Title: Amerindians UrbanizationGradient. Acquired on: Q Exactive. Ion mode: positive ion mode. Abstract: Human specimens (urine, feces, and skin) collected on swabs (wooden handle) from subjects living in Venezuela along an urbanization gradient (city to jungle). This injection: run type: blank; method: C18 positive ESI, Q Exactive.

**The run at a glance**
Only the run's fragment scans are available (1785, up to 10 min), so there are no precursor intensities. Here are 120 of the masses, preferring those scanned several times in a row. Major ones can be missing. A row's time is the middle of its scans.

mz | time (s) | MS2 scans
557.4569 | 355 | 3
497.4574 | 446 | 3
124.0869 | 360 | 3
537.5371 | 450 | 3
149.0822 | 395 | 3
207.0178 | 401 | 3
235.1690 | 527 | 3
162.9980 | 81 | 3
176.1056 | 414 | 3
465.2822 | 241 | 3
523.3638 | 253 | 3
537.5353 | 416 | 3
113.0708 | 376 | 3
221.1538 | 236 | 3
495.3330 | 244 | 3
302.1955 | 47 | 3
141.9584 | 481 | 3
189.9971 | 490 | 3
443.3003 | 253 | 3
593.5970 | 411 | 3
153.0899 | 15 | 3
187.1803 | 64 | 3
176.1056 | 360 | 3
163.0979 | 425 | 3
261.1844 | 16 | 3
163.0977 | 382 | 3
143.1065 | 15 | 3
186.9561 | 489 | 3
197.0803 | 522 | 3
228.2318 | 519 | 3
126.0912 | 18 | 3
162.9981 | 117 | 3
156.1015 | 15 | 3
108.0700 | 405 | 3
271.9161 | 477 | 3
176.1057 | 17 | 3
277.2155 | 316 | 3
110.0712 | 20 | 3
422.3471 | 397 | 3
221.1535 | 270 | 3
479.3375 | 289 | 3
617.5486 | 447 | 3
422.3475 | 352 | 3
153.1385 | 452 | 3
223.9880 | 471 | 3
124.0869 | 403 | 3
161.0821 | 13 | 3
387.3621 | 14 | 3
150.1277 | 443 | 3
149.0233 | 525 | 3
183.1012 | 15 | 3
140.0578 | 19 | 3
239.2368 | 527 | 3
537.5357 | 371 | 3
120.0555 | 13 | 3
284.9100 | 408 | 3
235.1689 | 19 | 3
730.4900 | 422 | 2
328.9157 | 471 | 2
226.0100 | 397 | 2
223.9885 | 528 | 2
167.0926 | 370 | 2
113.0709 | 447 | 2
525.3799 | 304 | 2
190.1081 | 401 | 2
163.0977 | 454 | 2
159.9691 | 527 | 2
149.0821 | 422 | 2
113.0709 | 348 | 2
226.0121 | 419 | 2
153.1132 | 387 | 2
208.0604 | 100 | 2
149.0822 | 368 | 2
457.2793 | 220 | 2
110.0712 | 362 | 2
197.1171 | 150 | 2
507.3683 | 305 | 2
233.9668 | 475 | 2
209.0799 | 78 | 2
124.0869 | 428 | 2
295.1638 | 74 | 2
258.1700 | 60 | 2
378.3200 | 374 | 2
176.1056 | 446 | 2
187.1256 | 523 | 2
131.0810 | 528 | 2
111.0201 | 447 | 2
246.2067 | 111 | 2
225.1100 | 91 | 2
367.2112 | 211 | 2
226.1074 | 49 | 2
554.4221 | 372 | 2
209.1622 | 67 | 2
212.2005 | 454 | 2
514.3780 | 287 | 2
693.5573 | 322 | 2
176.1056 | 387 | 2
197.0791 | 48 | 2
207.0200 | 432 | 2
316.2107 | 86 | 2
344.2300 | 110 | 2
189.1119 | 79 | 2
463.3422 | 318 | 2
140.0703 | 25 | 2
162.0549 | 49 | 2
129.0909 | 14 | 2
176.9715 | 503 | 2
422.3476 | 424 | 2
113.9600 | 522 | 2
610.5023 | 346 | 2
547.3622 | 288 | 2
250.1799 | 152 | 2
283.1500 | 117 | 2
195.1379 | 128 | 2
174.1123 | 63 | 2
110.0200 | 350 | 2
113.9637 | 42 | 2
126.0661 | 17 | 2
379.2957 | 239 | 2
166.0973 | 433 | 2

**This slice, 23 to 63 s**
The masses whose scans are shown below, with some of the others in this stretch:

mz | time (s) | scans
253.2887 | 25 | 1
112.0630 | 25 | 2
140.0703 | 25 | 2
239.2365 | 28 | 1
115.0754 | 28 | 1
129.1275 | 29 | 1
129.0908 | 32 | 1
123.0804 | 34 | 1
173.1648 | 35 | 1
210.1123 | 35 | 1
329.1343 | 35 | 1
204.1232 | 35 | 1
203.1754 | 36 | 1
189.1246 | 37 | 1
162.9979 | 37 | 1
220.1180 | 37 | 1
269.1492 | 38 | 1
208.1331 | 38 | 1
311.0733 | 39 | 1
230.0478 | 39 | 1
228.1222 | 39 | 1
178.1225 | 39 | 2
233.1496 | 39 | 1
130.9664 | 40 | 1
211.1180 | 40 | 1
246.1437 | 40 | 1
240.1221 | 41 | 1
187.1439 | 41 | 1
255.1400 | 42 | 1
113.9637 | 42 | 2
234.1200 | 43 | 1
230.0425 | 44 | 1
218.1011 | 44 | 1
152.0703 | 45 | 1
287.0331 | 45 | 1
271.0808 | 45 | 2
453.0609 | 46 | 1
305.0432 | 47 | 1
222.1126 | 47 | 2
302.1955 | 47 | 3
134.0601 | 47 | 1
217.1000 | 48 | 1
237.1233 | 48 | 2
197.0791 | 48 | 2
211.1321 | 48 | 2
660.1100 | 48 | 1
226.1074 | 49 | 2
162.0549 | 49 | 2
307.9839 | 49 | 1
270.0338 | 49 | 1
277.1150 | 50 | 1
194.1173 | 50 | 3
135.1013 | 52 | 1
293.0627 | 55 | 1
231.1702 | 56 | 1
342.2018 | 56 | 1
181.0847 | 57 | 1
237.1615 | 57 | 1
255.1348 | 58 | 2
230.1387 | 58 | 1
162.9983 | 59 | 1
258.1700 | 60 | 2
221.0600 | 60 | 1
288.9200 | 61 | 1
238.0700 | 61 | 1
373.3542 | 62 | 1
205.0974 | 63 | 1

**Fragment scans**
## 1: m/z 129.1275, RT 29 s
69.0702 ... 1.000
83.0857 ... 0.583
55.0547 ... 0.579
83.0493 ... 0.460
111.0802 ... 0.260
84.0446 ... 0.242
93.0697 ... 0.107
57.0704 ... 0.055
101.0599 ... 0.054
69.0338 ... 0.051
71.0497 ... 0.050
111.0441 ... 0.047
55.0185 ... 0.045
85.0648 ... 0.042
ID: Ion C8H17O+, likely [M+H]+ of C8H16O; structure open.
Candidates for C8H16O [M+H]+, with the chance of each:
- 11% 1-Octen-3-ol, C=CC(O)CCCCC
- 3% 3,4-dimethylhexanal, CCC(C)C(C)CC=O
- 86% none of these
Fragment ions:
- 55.0547: C4H7+ (loss of C4H10O)
- 57.0704: C4H9+ (loss of C4H8O)
- 69.0702: C5H9+ (loss of C3H8O)
- 71.0497: C4H7O+ (loss of C4H10)
- 83.0857: C6H11+ (loss of C2H6O)
- 85.0648: C5H9O+ (loss of C3H8)

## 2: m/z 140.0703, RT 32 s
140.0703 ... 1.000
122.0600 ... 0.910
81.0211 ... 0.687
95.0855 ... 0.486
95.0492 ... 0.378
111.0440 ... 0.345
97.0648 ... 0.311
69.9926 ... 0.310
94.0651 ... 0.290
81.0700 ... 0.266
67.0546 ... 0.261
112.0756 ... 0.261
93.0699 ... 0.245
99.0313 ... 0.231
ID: Composition C7H10NO2+; not identified further.
Fragment ions:
- 67.0546: C5H7+ (loss of C2H3NO2)
- 69.9926: C2NO2+ (loss of C5H10)
- 81.0211: C4H3NO+•
- 81.0700: C6H9+ (loss of CHNO2)
- 94.0651: C6H8N+ (loss of CH2O2)
- 95.0492: C6H7O+ (loss of CH3NO)
- 97.0648: C6H9O+ (loss of HNCO)
- 111.0440: C6H7O2+ (loss of CH3N)
- 112.0756: C6H10NO+ (loss of CO)
- 122.0600: C7H8NO+ (loss of H2O)
- 140.0703: precursor

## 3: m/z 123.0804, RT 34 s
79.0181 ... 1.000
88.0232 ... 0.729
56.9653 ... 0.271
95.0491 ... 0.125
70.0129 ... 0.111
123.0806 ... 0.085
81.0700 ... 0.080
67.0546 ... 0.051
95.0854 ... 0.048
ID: Ion C8H11O+, likely [M+H]+ of C8H10O; structure open.
Fragment ions:
- 67.0546: C5H7+ (loss of C3H4O)
- 79.0181: C5H3O+ (loss of C3H8)
- 81.0700: C6H9+ (loss of C2H2O)
- 95.0491: C6H7O+ (loss of C2H4)
- 95.0854: C7H11+ (loss of CO)
- 123.0806: precursor

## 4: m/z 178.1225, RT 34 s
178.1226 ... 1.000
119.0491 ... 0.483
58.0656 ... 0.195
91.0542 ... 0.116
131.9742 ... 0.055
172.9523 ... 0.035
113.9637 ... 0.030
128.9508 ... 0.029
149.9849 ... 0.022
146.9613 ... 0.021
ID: Composition C11H16NO+; not identified further.
Fragment ions:
- 58.0656: C3H8N+ (loss of C8H8O)
- 91.0542: C7H7+ (loss of C4H9NO)
- 119.0491: C8H7O+ (loss of C3H9N)
- 178.1226: precursor

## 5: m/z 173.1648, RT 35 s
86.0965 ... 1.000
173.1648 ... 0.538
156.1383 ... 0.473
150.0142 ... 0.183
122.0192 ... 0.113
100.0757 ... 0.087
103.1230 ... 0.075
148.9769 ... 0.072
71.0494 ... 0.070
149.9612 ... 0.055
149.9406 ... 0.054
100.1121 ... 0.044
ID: Ion C9H21N2O+, likely [M+H]+ of C9H20N2O; structure open. Likely class: Carboximidic acids and derivatives.
Candidates for C9H20N2O [M+H]+, with the chance of each:
- 6% N-(5-aminopentyl)-2-methylpropanamide, CC(C)C(=O)NCCCCCN
- 4% N-(5-aminopentyl)butanamide, CCCC(=O)NCCCCCN (in silico)
- 90% none of these
Fragment ions:
- 71.0494: C4H7O+ (loss of C5H14N2)
- 86.0965: C5H12N+ (loss of C4H9NO)
- 100.0757: C5H10NO+ (loss of C4H11N)
- 100.1121: C6H14N+ (loss of C3H7NO)
- 103.1230: C5H15N2+ (loss of C4H6O)
- 156.1383: C9H18NO+ (loss of NH3)
- 173.1648: precursor

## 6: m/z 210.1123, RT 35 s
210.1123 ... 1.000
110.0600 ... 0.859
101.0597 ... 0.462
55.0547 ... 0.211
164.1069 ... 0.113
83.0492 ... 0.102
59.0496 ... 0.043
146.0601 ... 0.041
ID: Composition C11H16NO3+; not identified further.
Candidates for C11H15NO3 [M+H]+, with the chance of each:
- 6% 5-(4-methyl-2-oxo-1-pyridinyl)pentanoic acid, Cc1ccn(CCCCC(=O)O)c(=O)c1
- 4% 5-(3-methyl-2-oxo-1-pyridinyl)pentanoic acid, Cc1cccn(CCCCC(=O)O)c1=O
- 90% none of these
Fragment ions:
- 55.0547: C4H7+ (loss of C7H9NO3)
- 59.0496: C3H7O+ (loss of C8H9NO2)
- 83.0492: C5H7O+ (loss of C6H9NO2)
- 101.0597: C5H9O2+ (loss of C6H7NO)
- 110.0600: C6H8NO+ (loss of C5H8O2)
- 146.0601: C9H8NO+
- 164.1069: C10H14NO+ (loss of CH2O2)
- 210.1123: precursor

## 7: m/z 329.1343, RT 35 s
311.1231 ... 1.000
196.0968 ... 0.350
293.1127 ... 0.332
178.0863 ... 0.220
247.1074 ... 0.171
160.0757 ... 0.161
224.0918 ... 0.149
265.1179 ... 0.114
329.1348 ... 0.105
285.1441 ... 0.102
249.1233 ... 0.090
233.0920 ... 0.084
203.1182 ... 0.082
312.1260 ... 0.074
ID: Ion C14H21N2O7+, likely [M+H]+ of C14H20N2O7; structure open.
Fragment ions:
- 160.0757: C10H10NO+ (loss of C4H11NO6)
- 178.0863: C10H12NO2+ (loss of C4H9NO5)
- 196.0968: C10H14NO3+ (loss of C4H7NO4)
- 203.1182: C12H15N2O+ (loss of C2H6O6)
- 224.0918: C11H14NO4+ (loss of C3H7NO3)
- 233.0920: C12H13N2O3+
- 247.1074: C13H15N2O3+
- 249.1233: C13H17N2O3+ (loss of CH4O4)
- 265.1179: C13H17N2O4+ (loss of CH2O2 + H2O)
- 285.1441: C13H21N2O5+ (loss of CO2)
- 293.1127: C14H17N2O5+ (loss of 2 H2O)
- 311.1231: C14H19N2O6+ (loss of H2O)
- 329.1348: precursor

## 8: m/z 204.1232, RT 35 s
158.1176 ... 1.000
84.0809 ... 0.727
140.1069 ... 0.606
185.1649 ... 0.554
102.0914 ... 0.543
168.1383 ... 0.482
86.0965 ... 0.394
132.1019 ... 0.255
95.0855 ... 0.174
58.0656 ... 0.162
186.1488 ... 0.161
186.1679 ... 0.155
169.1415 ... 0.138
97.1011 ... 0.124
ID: Composition C9H18NO4+; not identified further. Likely class: Carboxylic acids and derivatives.
Fragment ions:
- 58.0656: C3H8N+ (loss of C6H10O4)
- 84.0809: C5H10N+ (loss of C4H8O4)
- 86.0965: C5H12N+ (loss of C4H6O4)
- 95.0855: C7H11+ (loss of C2H7NO4)
- 97.1011: C7H13+ (loss of C2H5NO4)
- 102.0914: C5H12NO+ (loss of C4H6O3)
- 132.1019: C6H14NO2+ (loss of C3H4O2)
- 140.1069: C8H14NO+ (loss of CH2O2 + H2O)
- 158.1176: C8H16NO2+ (loss of CH2O2)

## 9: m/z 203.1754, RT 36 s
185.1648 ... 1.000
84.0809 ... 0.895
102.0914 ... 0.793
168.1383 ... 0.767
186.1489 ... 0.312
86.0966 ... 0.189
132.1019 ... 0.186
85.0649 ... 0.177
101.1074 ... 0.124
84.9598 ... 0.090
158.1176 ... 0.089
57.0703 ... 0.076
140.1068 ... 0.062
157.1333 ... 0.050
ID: Composition C10H23N2O2+; not identified further.
Fragment ions:
- 57.0703: C4H9+ (loss of C6H14N2O2)
- 84.0809: C5H10N+ (loss of C5H13NO2)
- 85.0649: C5H9O+ (loss of C5H14N2O)
- 86.0966: C5H12N+ (loss of C5H11NO2)
- 101.1074: C5H13N2+ (loss of C5H10O2)
- 102.0914: C5H12NO+ (loss of C5H11NO)
- 132.1019: C6H14NO2+ (loss of C4H9N)
- 140.1068: C8H14NO+
- 157.1333: C8H17N2O+ (loss of C2H6O)
- 158.1176: C8H16NO2+ (loss of C2H7N)
- 168.1383: C10H18NO+ (loss of H2O + NH3)
- 185.1648: C10H21N2O+ (loss of H2O)
- 186.1489: C10H20NO2+ (loss of NH3)

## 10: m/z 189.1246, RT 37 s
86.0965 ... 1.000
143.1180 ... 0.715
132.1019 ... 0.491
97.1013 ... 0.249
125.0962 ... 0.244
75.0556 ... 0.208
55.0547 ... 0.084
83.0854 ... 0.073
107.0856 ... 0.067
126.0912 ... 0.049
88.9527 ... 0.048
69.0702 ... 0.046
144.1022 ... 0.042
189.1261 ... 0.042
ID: Ion C8H17N2O3+, likely [M+H]+ of C8H16N2O3; structure open. Likely class: Carboxylic acids and derivatives.
Candidates for C8H16N2O3 [M+H]+, with the chance of each:
- 15% Gly-Ile, CCC(C)C(NC(=O)CN)C(=O)O
- 12% Gly-Leu, CC(C)CC(NC(=O)CN)C(=O)O
- 73% none of these
Fragment ions:
- 55.0547: C4H7+ (loss of C4H10N2O3)
- 69.0702: C5H9+ (loss of C3H8N2O3)
- 75.0556: C2H7N2O+ (loss of C6H10O2)
- 83.0854: C6H11+ (loss of C2H6N2O3)
- 86.0965: C5H12N+ (loss of C3H5NO3)
- 97.1013: C7H13+ (loss of CH4N2O3)
- 126.0912: C7H12NO+ (loss of CH5NO2)
- 132.1019: C6H14NO2+ (loss of C2H3NO)
- 143.1180: C7H15N2O+ (loss of CH2O2)
- 144.1022: C7H14NO2+ (loss of CH3NO)

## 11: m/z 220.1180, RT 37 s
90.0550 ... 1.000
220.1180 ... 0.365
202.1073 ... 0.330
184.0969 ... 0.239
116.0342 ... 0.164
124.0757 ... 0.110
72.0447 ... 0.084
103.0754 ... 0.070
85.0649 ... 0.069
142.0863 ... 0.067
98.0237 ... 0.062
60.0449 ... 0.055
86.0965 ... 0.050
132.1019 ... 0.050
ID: [M+H]+ of pantothenic acid (C9H17NO5); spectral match. CC(C)(CO)C(O)C(=O)NCCC(=O)O. Compound class: Organic oxygen compounds / Organooxygen compounds.
Fragment ions:
- 72.0447: C3H6NO+ (loss of C6H12O4)
- 85.0649: C5H9O+ (loss of C4H9NO4)
- 86.0965: C5H12N+ (loss of C4H6O5)
- 90.0550: C3H8NO2+ (loss of C6H10O3)
- 98.0237: C4H4NO2+
- 103.0754: C5H11O2+ (loss of C4H7NO3)
- 116.0342: C4H6NO3+ (loss of C5H12O2)
- 124.0757: C7H10NO+
- 142.0863: C7H12NO2+ (loss of C2H6O3)
- 184.0969: C9H14NO3+ (loss of 2 H2O)
- 202.1073: C9H16NO4+ (loss of H2O)
- 220.1180: precursor

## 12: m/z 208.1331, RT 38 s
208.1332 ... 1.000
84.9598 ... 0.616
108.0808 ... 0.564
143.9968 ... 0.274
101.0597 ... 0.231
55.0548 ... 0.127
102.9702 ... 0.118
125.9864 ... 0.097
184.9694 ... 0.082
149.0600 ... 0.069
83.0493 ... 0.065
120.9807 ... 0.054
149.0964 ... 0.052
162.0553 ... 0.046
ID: Composition C12H18NO2+; not identified further. This scan alone may not settle the call.

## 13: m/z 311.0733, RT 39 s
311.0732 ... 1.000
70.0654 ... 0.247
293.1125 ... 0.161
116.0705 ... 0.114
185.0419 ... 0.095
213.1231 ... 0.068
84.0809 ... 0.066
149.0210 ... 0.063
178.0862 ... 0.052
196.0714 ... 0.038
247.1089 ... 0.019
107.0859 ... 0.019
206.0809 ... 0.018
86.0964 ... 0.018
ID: Mass differences fit C6H10O5 to 149.0210. Fragments with one fitting formula: 116.0705 C5H10NO2+, 107.0859 C8H11+, 86.0964 C5H12N+, 84.0809 C5H10N+, 70.0654 C4H8N+.

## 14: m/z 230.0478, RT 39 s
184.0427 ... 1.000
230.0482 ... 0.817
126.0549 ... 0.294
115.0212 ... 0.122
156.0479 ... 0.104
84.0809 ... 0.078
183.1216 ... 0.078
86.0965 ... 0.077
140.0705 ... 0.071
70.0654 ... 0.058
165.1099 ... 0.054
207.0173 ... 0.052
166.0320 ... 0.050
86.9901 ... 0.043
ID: Ion C9H12NO4S+, likely [M+H]+ of C9H11NO4S; structure open. Likely class: Carboxylic acids and derivatives.
Candidates for C9H11NO4S [M+H]+, with the chance of each:
- 7% CC1=C(C)C(=O)N(C(CS)C(=O)O)C1=O (in silico)
- 5% CC1=C(O)C(=O)C2(C)SCC(C(=O)O)N12
- 88% none of these
Fragment ions:
- 70.0654: C4H8N+ (loss of C5H4O4S)
- 84.0809: C5H10N+ (loss of C4H2O4S)
- 86.9901: C3H3OS+ (loss of C6H9NO3)
- 115.0212: C5H7OS+ (loss of C4H5NO3)
- 126.0549: C6H8NO2+ (loss of C3H4O2S)
- 140.0705: C7H10NO2+ (loss of C2H2O2S)
- 156.0479: C7H10NOS+ (loss of C2H2O3)
- 166.0320: C8H8NOS+ (loss of CH2O2 + H2O)
- 184.0427: C8H10NO2S+ (loss of CH2O2)
- 230.0482: precursor

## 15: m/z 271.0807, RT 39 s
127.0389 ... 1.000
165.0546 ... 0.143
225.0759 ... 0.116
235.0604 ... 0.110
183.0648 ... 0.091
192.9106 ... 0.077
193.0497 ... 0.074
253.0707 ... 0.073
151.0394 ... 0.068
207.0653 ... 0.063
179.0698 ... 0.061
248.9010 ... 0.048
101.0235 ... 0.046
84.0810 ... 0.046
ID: Composition C12H15O7+; not identified further.
Fragment ions:
- 101.0235: C4H5O3+ (loss of C8H10O4)
- 127.0389: C6H7O3+ (loss of C6H8O4)
- 151.0394: C8H7O3+ (loss of C4H8O4)
- 165.0546: C9H9O3+ (loss of C3H6O4)
- 179.0698: C10H11O3+ (loss of C2H4O4)
- 183.0648: C9H11O4+ (loss of C3H4O3)
- 193.0497: C10H9O4+ (loss of C2H6O3)
- 207.0653: C11H11O4+ (loss of CH2O2 + H2O)
- 225.0759: C11H13O5+ (loss of CH2O2)
- 235.0604: C12H11O5+ (loss of 2 H2O)
- 253.0707: C12H13O6+ (loss of H2O)

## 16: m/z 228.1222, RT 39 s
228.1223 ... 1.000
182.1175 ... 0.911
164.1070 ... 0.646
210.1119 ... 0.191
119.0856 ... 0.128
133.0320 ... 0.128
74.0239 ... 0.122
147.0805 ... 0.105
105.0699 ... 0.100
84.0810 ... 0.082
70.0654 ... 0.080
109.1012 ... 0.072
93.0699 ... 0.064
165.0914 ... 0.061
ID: Ion C11H18NO4+, likely [M+H]+ of C11H17NO4; structure open. Likely class: Carboxylic acids and derivatives.
Fragment ions:
- 70.0654: C4H8N+ (loss of C7H10O4)
- 74.0239: C2H4NO2+ (loss of C9H14O2)
- 84.0810: C5H10N+ (loss of C6H8O4)
- 93.0699: C7H9+ (loss of C4H9NO4)
- 105.0699: C8H9+ (loss of C3H9NO4)
- 109.1012: C8H13+ (loss of C3H5NO4)
- 119.0856: C9H11+ (loss of C2H7NO4)
- 147.0805: C10H11O+
- 164.1070: C10H14NO+ (loss of CH2O2 + H2O)
- 165.0914: C10H13O2+ (loss of CH5NO2)
- 182.1175: C10H16NO2+ (loss of CH2O2)
- 210.1119: C11H16NO3+ (loss of H2O)
- 228.1223: precursor

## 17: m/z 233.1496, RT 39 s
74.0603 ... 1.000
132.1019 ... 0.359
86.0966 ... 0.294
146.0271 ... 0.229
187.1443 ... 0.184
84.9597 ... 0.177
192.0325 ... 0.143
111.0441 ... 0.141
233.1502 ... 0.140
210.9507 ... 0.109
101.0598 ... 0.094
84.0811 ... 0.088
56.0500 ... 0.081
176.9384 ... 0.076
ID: Ion C10H21N2O4+, likely [M+H]+ of C10H20N2O4; structure open. Likely class: Carboxylic acids and derivatives.
Candidates for C10H20N2O4 [M+H]+, with the chance of each:
- 17% Threonylleucine, CC(C)CC(NC(=O)C(N)C(C)O)C(=O)O
- 8% Thr-Ile, CCC(C)C(NC(=O)C(N)C(C)O)C(=O)O
- 75% none of these
Fragment ions:
- 56.0500: C3H6N+ (loss of C7H15NO4)
- 74.0603: C3H8NO+ (loss of C7H13NO3)
- 84.0811: C5H10N+ (loss of C5H11NO4)
- 86.0966: C5H12N+ (loss of C5H9NO4)
- 101.0598: C5H9O2+ (loss of C5H12N2O2)
- 111.0441: C6H7O2+
- 132.1019: C6H14NO2+ (loss of C4H7NO2)
- 187.1443: C9H19N2O2+ (loss of CH2O2)
- 233.1502: precursor

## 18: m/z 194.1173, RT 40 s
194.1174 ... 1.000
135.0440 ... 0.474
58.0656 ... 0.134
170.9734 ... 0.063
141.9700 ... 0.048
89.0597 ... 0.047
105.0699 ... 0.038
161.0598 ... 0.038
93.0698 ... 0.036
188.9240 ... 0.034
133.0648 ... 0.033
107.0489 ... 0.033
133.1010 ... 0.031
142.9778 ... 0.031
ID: Composition C11H16NO2+; not identified further.
Fragment ions:
- 93.0698: C7H9+ (loss of C4H7NO2)
- 105.0699: C8H9+ (loss of C3H7NO2)
- 107.0489: C7H7O+ (loss of C4H9NO)
- 133.0648: C9H9O+ (loss of C2H7NO)
- 133.1010: C10H13+ (loss of CH3NO2)
- 135.0440: C8H7O2+ (loss of C3H9N)
- 194.1174: precursor

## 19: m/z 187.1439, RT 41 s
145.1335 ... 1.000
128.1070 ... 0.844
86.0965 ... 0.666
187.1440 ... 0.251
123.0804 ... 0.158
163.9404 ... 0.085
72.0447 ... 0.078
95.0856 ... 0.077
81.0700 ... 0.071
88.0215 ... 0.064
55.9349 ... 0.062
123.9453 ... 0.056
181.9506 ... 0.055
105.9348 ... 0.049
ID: Composition C9H19N2O2+; not identified further. Likely class: Carboxylic acids and derivatives.
Fragment ions:
- 72.0447: C3H6NO+ (loss of C6H13NO)
- 81.0700: C6H9+ (loss of C3H10N2O2)
- 86.0965: C5H12N+ (loss of C4H7NO2)
- 95.0856: C7H11+ (loss of C2H8N2O2)
- 123.0804: C8H11O+
- 128.1070: C7H14NO+ (loss of C2H5NO)
- 145.1335: C7H17N2O+ (loss of C2H2O)
- 187.1440: precursor

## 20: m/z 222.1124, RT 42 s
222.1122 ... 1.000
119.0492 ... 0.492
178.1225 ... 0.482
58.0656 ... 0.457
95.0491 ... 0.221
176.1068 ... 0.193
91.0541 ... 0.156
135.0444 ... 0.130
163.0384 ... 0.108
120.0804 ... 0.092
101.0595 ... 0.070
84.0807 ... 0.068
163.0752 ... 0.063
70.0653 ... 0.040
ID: Composition C12H16NO3+; not identified further.
Fragment ions:
- 58.0656: C3H8N+ (loss of C9H8O3)
- 70.0653: C4H8N+ (loss of C8H8O3)
- 84.0807: C5H10N+ (loss of C7H6O3)
- 91.0541: C7H7+ (loss of C5H9NO3)
- 95.0491: C6H7O+ (loss of C6H9NO2)
- 101.0595: C5H9O2+ (loss of C7H7NO)
- 119.0492: C8H7O+ (loss of C4H9NO2)
- 120.0804: C8H10N+ (loss of C4H6O3)
- 135.0444: C8H7O2+ (loss of C4H9NO)
- 163.0384: C9H7O3+ (loss of C3H9N)
- 163.0752: C10H11O2+ (loss of C2H5NO)
- 176.1068: C11H14NO+ (loss of CH2O2)
- 178.1225: C11H16NO+ (loss of CO2)
- 222.1122: precursor

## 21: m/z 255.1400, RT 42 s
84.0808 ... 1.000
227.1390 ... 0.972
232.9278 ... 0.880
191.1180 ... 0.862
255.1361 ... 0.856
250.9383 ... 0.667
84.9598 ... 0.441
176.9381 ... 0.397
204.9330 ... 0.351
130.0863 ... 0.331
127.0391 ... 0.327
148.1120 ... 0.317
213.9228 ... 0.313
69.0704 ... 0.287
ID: Fragments with one fitting formula: 69.0704 C5H9+.

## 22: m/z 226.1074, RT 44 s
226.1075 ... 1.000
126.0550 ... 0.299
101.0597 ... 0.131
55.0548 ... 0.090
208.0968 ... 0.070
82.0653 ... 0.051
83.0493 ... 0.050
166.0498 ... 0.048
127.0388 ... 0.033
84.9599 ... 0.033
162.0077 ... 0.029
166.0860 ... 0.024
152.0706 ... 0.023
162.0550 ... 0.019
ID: Ion C11H16NO4+, likely [M+H]+ of C11H15NO4; structure open.
Candidates for C11H15NO4 [M+H]+, with the chance of each:
- 17% 5-(3-hydroxy-2-methyl-4-oxo-1-pyridinyl)pentanoic acid, Cc1c(O)c(=O)ccn1CCCCC(=O)O
- 6% Cc1cc(O)cc(=O)n1CCCCC(=O)O (in silico)
- 77% none of these
Fragment ions:
- 55.0548: C4H7+ (loss of C7H9NO4)
- 82.0653: C5H8N+ (loss of C6H8O4)
- 83.0493: C5H7O+ (loss of C6H9NO3)
- 101.0597: C5H9O2+ (loss of C6H7NO2)
- 126.0550: C6H8NO2+ (loss of C5H8O2)
- 127.0388: C6H7O3+ (loss of C5H9NO)
- 152.0706: C8H10NO2+ (loss of C3H6O2)
- 162.0550: C9H8NO2+
- 166.0498: C8H8NO3+ (loss of C3H8O)
- 166.0860: C9H12NO2+ (loss of C2H4O2)
- 208.0968: C11H14NO3+ (loss of H2O)
- 226.1075: precursor

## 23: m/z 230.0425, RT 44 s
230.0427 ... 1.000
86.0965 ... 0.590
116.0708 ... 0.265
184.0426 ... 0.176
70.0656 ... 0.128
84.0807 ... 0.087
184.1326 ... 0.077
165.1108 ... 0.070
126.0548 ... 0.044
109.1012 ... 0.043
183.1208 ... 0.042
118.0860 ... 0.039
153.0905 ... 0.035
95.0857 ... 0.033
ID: Fragments with one fitting formula: 118.0860 C5H12NO2+, 116.0708 C5H10NO2+, 70.0656 C4H8N+. Candidate ion formulas, none certain: C5H13NO7P+ 0.10.

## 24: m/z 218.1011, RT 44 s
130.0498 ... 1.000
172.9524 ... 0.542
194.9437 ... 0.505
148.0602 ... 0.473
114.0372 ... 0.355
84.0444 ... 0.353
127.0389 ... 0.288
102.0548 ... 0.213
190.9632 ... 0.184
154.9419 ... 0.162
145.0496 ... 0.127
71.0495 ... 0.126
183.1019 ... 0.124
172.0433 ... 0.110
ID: Ion C9H16NO5+, likely [M+H]+ of C9H15NO5; structure open. Likely class: Carboxylic acids and derivatives.
Fragment ions:
- 71.0495: C4H7O+ (loss of C5H9NO4)
- 84.0444: C4H6NO+ (loss of C5H10O4)
- 102.0548: C4H8NO2+ (loss of C5H8O3)
- 127.0389: C6H7O3+ (loss of C3H9NO2)
- 130.0498: C5H8NO3+ (loss of C4H8O2)
- 145.0496: C6H9O4+ (loss of C3H7NO)
- 148.0602: C5H10NO4+ (loss of C4H6O)

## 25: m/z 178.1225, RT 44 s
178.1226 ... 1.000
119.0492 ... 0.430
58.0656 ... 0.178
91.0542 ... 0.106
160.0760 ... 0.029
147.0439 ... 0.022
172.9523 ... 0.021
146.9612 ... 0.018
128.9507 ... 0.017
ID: Composition C11H16NO+; not identified further. Possibly formed in the source.
Fragment ions:
- 58.0656: C3H8N+ (loss of C8H8O)
- 91.0542: C7H7+ (loss of C4H9NO)
- 119.0492: C8H7O+ (loss of C3H9N)
- 178.1226: precursor

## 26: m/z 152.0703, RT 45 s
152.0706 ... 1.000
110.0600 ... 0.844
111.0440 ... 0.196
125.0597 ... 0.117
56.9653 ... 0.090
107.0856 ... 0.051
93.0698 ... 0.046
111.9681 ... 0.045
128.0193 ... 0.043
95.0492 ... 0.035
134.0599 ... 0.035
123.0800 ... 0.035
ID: Ion C8H10NO2+, likely [M+H]+ of C8H9NO2; structure open.
Candidates for C8H9NO2 [M+H]+, with the chance of each:
- 22% Acetaminophen, CC(=O)Nc1ccc(O)cc1
- 14% 2-Acetamidophenol, CC(=O)Nc1ccccc1O
- 8% 3-Acetamidophenol, CC(=O)Nc1cccc(O)c1
- 56% none of these
Fragment ions:
- 93.0698: C7H9+ (loss of CHNO2)
- 95.0492: C6H7O+ (loss of C2H3NO)
- 110.0600: C6H8NO+ (loss of C2H2O)
- 111.0440: C6H7O2+ (loss of C2H3N)
- 125.0597: C7H9O2+ (loss of HCN)
- 134.0599: C8H8NO+ (loss of H2O)
- 152.0706: precursor

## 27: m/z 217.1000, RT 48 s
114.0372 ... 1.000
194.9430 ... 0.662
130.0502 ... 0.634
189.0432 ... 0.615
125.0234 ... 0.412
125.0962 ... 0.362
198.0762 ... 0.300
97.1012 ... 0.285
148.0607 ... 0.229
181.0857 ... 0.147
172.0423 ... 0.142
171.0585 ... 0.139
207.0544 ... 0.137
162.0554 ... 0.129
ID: Mass differences fit C2H7N to 172.0423, C2H6O to 171.0585. Fragments with one fitting formula: 97.1012 C7H13+.

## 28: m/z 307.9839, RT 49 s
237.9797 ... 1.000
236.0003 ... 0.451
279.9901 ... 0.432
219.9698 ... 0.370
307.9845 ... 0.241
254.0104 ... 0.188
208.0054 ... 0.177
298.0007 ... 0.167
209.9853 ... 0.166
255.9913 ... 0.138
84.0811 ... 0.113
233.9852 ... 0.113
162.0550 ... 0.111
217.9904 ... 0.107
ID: Likely iron adduct ion: FeC11H10NO6+.

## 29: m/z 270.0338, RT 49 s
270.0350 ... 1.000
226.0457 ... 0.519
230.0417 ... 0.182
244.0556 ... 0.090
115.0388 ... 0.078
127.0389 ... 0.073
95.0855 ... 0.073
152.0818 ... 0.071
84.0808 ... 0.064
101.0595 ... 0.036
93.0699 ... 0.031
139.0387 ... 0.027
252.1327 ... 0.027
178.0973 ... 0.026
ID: Fragments with one fitting formula: 115.0388 C5H7O3+.

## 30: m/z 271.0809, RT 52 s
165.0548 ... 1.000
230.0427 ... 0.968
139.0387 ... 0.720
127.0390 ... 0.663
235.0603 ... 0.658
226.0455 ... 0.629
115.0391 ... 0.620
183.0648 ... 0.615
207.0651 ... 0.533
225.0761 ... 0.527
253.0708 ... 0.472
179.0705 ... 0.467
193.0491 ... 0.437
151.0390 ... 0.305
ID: Ion C12H15O7+; neutral C12H14O7, RDBE 6; structure open.
Fragment ions:
- 115.0391: C5H7O3+ (loss of C7H8O4)
- 127.0390: C6H7O3+ (loss of C6H8O4)
- 139.0387: C7H7O3+ (loss of C5H8O4)
- 151.0390: C8H7O3+ (loss of C4H8O4)
- 165.0548: C9H9O3+ (loss of C3H6O4)
- 179.0705: C10H11O3+ (loss of C2H4O4)
- 183.0648: C9H11O4+ (loss of C3H4O3)
- 193.0491: C10H9O4+ (loss of C2H6O3)
- 207.0651: C11H11O4+ (loss of CH2O2 + H2O)
- 225.0761: C11H13O5+ (loss of CH2O2)
- 230.0427: C9H10O7+•
- 235.0603: C12H11O5+ (loss of 2 H2O)
- 253.0708: C12H13O6+ (loss of H2O)

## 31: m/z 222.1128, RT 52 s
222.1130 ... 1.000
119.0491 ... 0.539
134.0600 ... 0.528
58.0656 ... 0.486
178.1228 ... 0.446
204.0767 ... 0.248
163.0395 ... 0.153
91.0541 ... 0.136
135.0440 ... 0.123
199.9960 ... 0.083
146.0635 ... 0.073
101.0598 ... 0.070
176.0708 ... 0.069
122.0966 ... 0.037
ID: Composition C12H16NO3+; not identified further.
Fragment ions:
- 58.0656: C3H8N+ (loss of C9H8O3)
- 91.0541: C7H7+ (loss of C5H9NO3)
- 101.0598: C5H9O2+ (loss of C7H7NO)
- 119.0491: C8H7O+ (loss of C4H9NO2)
- 122.0966: C8H12N+ (loss of C4H4O3)
- 134.0600: C8H8NO+ (loss of C4H8O2)
- 135.0440: C8H7O2+ (loss of C4H9NO)
- 163.0395: C9H7O3+ (loss of C3H9N)
- 176.0708: C10H10NO2+ (loss of C2H6O)
- 178.1228: C11H16NO+ (loss of CO2)
- 222.1130: precursor

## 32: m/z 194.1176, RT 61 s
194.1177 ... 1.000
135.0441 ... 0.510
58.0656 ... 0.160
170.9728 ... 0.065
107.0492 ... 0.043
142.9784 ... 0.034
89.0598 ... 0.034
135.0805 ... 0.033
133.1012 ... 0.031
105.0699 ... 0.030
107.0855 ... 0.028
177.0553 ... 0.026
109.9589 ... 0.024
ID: Composition C11H16NO2+; not identified further.
Fragment ions:
- 58.0656: C3H8N+ (loss of C8H8O2)
- 105.0699: C8H9+ (loss of C3H7NO2)
- 107.0492: C7H7O+ (loss of C4H9NO)
- 107.0855: C8H11+ (loss of C3H5NO2)
- 133.1012: C10H13+ (loss of CH3NO2)
- 135.0441: C8H7O2+ (loss of C3H9N)
- 135.0805: C9H11O+ (loss of C2H5NO)
- 194.1177: precursor

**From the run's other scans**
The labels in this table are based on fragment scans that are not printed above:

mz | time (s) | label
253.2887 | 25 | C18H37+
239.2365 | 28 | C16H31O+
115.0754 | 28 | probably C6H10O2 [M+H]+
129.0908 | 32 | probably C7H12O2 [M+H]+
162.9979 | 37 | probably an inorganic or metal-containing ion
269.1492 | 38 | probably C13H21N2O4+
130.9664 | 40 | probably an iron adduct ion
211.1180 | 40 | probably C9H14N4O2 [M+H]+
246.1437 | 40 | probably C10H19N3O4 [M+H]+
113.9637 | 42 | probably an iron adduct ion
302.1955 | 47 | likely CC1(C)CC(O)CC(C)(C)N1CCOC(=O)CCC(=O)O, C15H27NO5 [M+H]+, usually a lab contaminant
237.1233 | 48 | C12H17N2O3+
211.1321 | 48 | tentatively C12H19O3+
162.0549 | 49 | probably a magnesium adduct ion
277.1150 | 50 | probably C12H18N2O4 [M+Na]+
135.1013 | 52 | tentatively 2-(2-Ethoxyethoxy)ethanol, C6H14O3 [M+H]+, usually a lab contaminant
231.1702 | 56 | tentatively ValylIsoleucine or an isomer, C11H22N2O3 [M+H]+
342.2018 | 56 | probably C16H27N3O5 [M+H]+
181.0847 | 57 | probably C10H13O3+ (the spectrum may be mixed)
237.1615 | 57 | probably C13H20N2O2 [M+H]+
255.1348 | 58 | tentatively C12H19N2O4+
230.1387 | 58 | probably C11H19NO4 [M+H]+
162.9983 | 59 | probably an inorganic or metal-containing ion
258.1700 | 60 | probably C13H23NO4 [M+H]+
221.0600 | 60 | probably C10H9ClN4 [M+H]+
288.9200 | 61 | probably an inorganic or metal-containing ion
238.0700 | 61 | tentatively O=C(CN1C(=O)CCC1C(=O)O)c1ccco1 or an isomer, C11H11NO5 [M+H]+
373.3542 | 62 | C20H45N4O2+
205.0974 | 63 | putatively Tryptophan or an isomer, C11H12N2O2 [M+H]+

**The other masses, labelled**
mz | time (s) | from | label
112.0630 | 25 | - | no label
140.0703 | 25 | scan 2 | C7H10NO2+
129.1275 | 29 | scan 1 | probably C8H16O [M+H]+
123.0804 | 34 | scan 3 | probably C8H10O [M+H]+
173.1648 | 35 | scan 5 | probably C9H20N2O [M+H]+
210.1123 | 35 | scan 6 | C11H16NO3+
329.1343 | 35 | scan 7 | probably C14H20N2O7 [M+H]+
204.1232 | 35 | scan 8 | C9H18NO4+
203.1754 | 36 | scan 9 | C10H23N2O2+
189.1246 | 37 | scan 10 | probably C8H16N2O3 [M+H]+
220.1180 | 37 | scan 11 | putatively pantothenic acid, C9H17NO5 [M+H]+
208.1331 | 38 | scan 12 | probably C12H18NO2+
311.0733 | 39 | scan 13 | no label
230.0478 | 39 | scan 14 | probably C9H11NO4S [M+H]+
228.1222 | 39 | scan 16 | probably C11H17NO4 [M+H]+
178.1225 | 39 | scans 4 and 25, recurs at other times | C11H16NO+ (perhaps background, or a peak's tail)
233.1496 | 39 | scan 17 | probably C10H20N2O4 [M+H]+
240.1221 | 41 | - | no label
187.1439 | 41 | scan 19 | C9H19N2O2+
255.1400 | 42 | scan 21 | no label
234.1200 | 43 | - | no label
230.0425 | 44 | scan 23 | no label
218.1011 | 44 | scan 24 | probably C9H15NO5 [M+H]+
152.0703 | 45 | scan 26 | probably C8H9NO2 [M+H]+
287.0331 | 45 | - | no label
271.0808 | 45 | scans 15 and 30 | C12H15O7+
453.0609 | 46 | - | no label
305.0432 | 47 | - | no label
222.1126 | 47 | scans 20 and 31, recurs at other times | C12H16NO3+ (perhaps background, or a peak's tail)
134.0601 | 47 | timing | probably [M+H-H2O]+ of the molecule that gives 152.0703 (C8H9NO2)
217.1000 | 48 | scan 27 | no label
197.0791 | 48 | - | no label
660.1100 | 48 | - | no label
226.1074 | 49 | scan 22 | probably C11H15NO4 [M+H]+
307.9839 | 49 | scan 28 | probably an iron adduct ion
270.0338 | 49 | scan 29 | no label
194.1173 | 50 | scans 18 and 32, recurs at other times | C11H16NO2+ (perhaps background, or a peak's tail)
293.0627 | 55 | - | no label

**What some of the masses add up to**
- At 45 s, 2 masses probably come from one molecule, C8H9NO2: 152.0703 [M+H]+ and 134.0601 [M+H-H2O]+.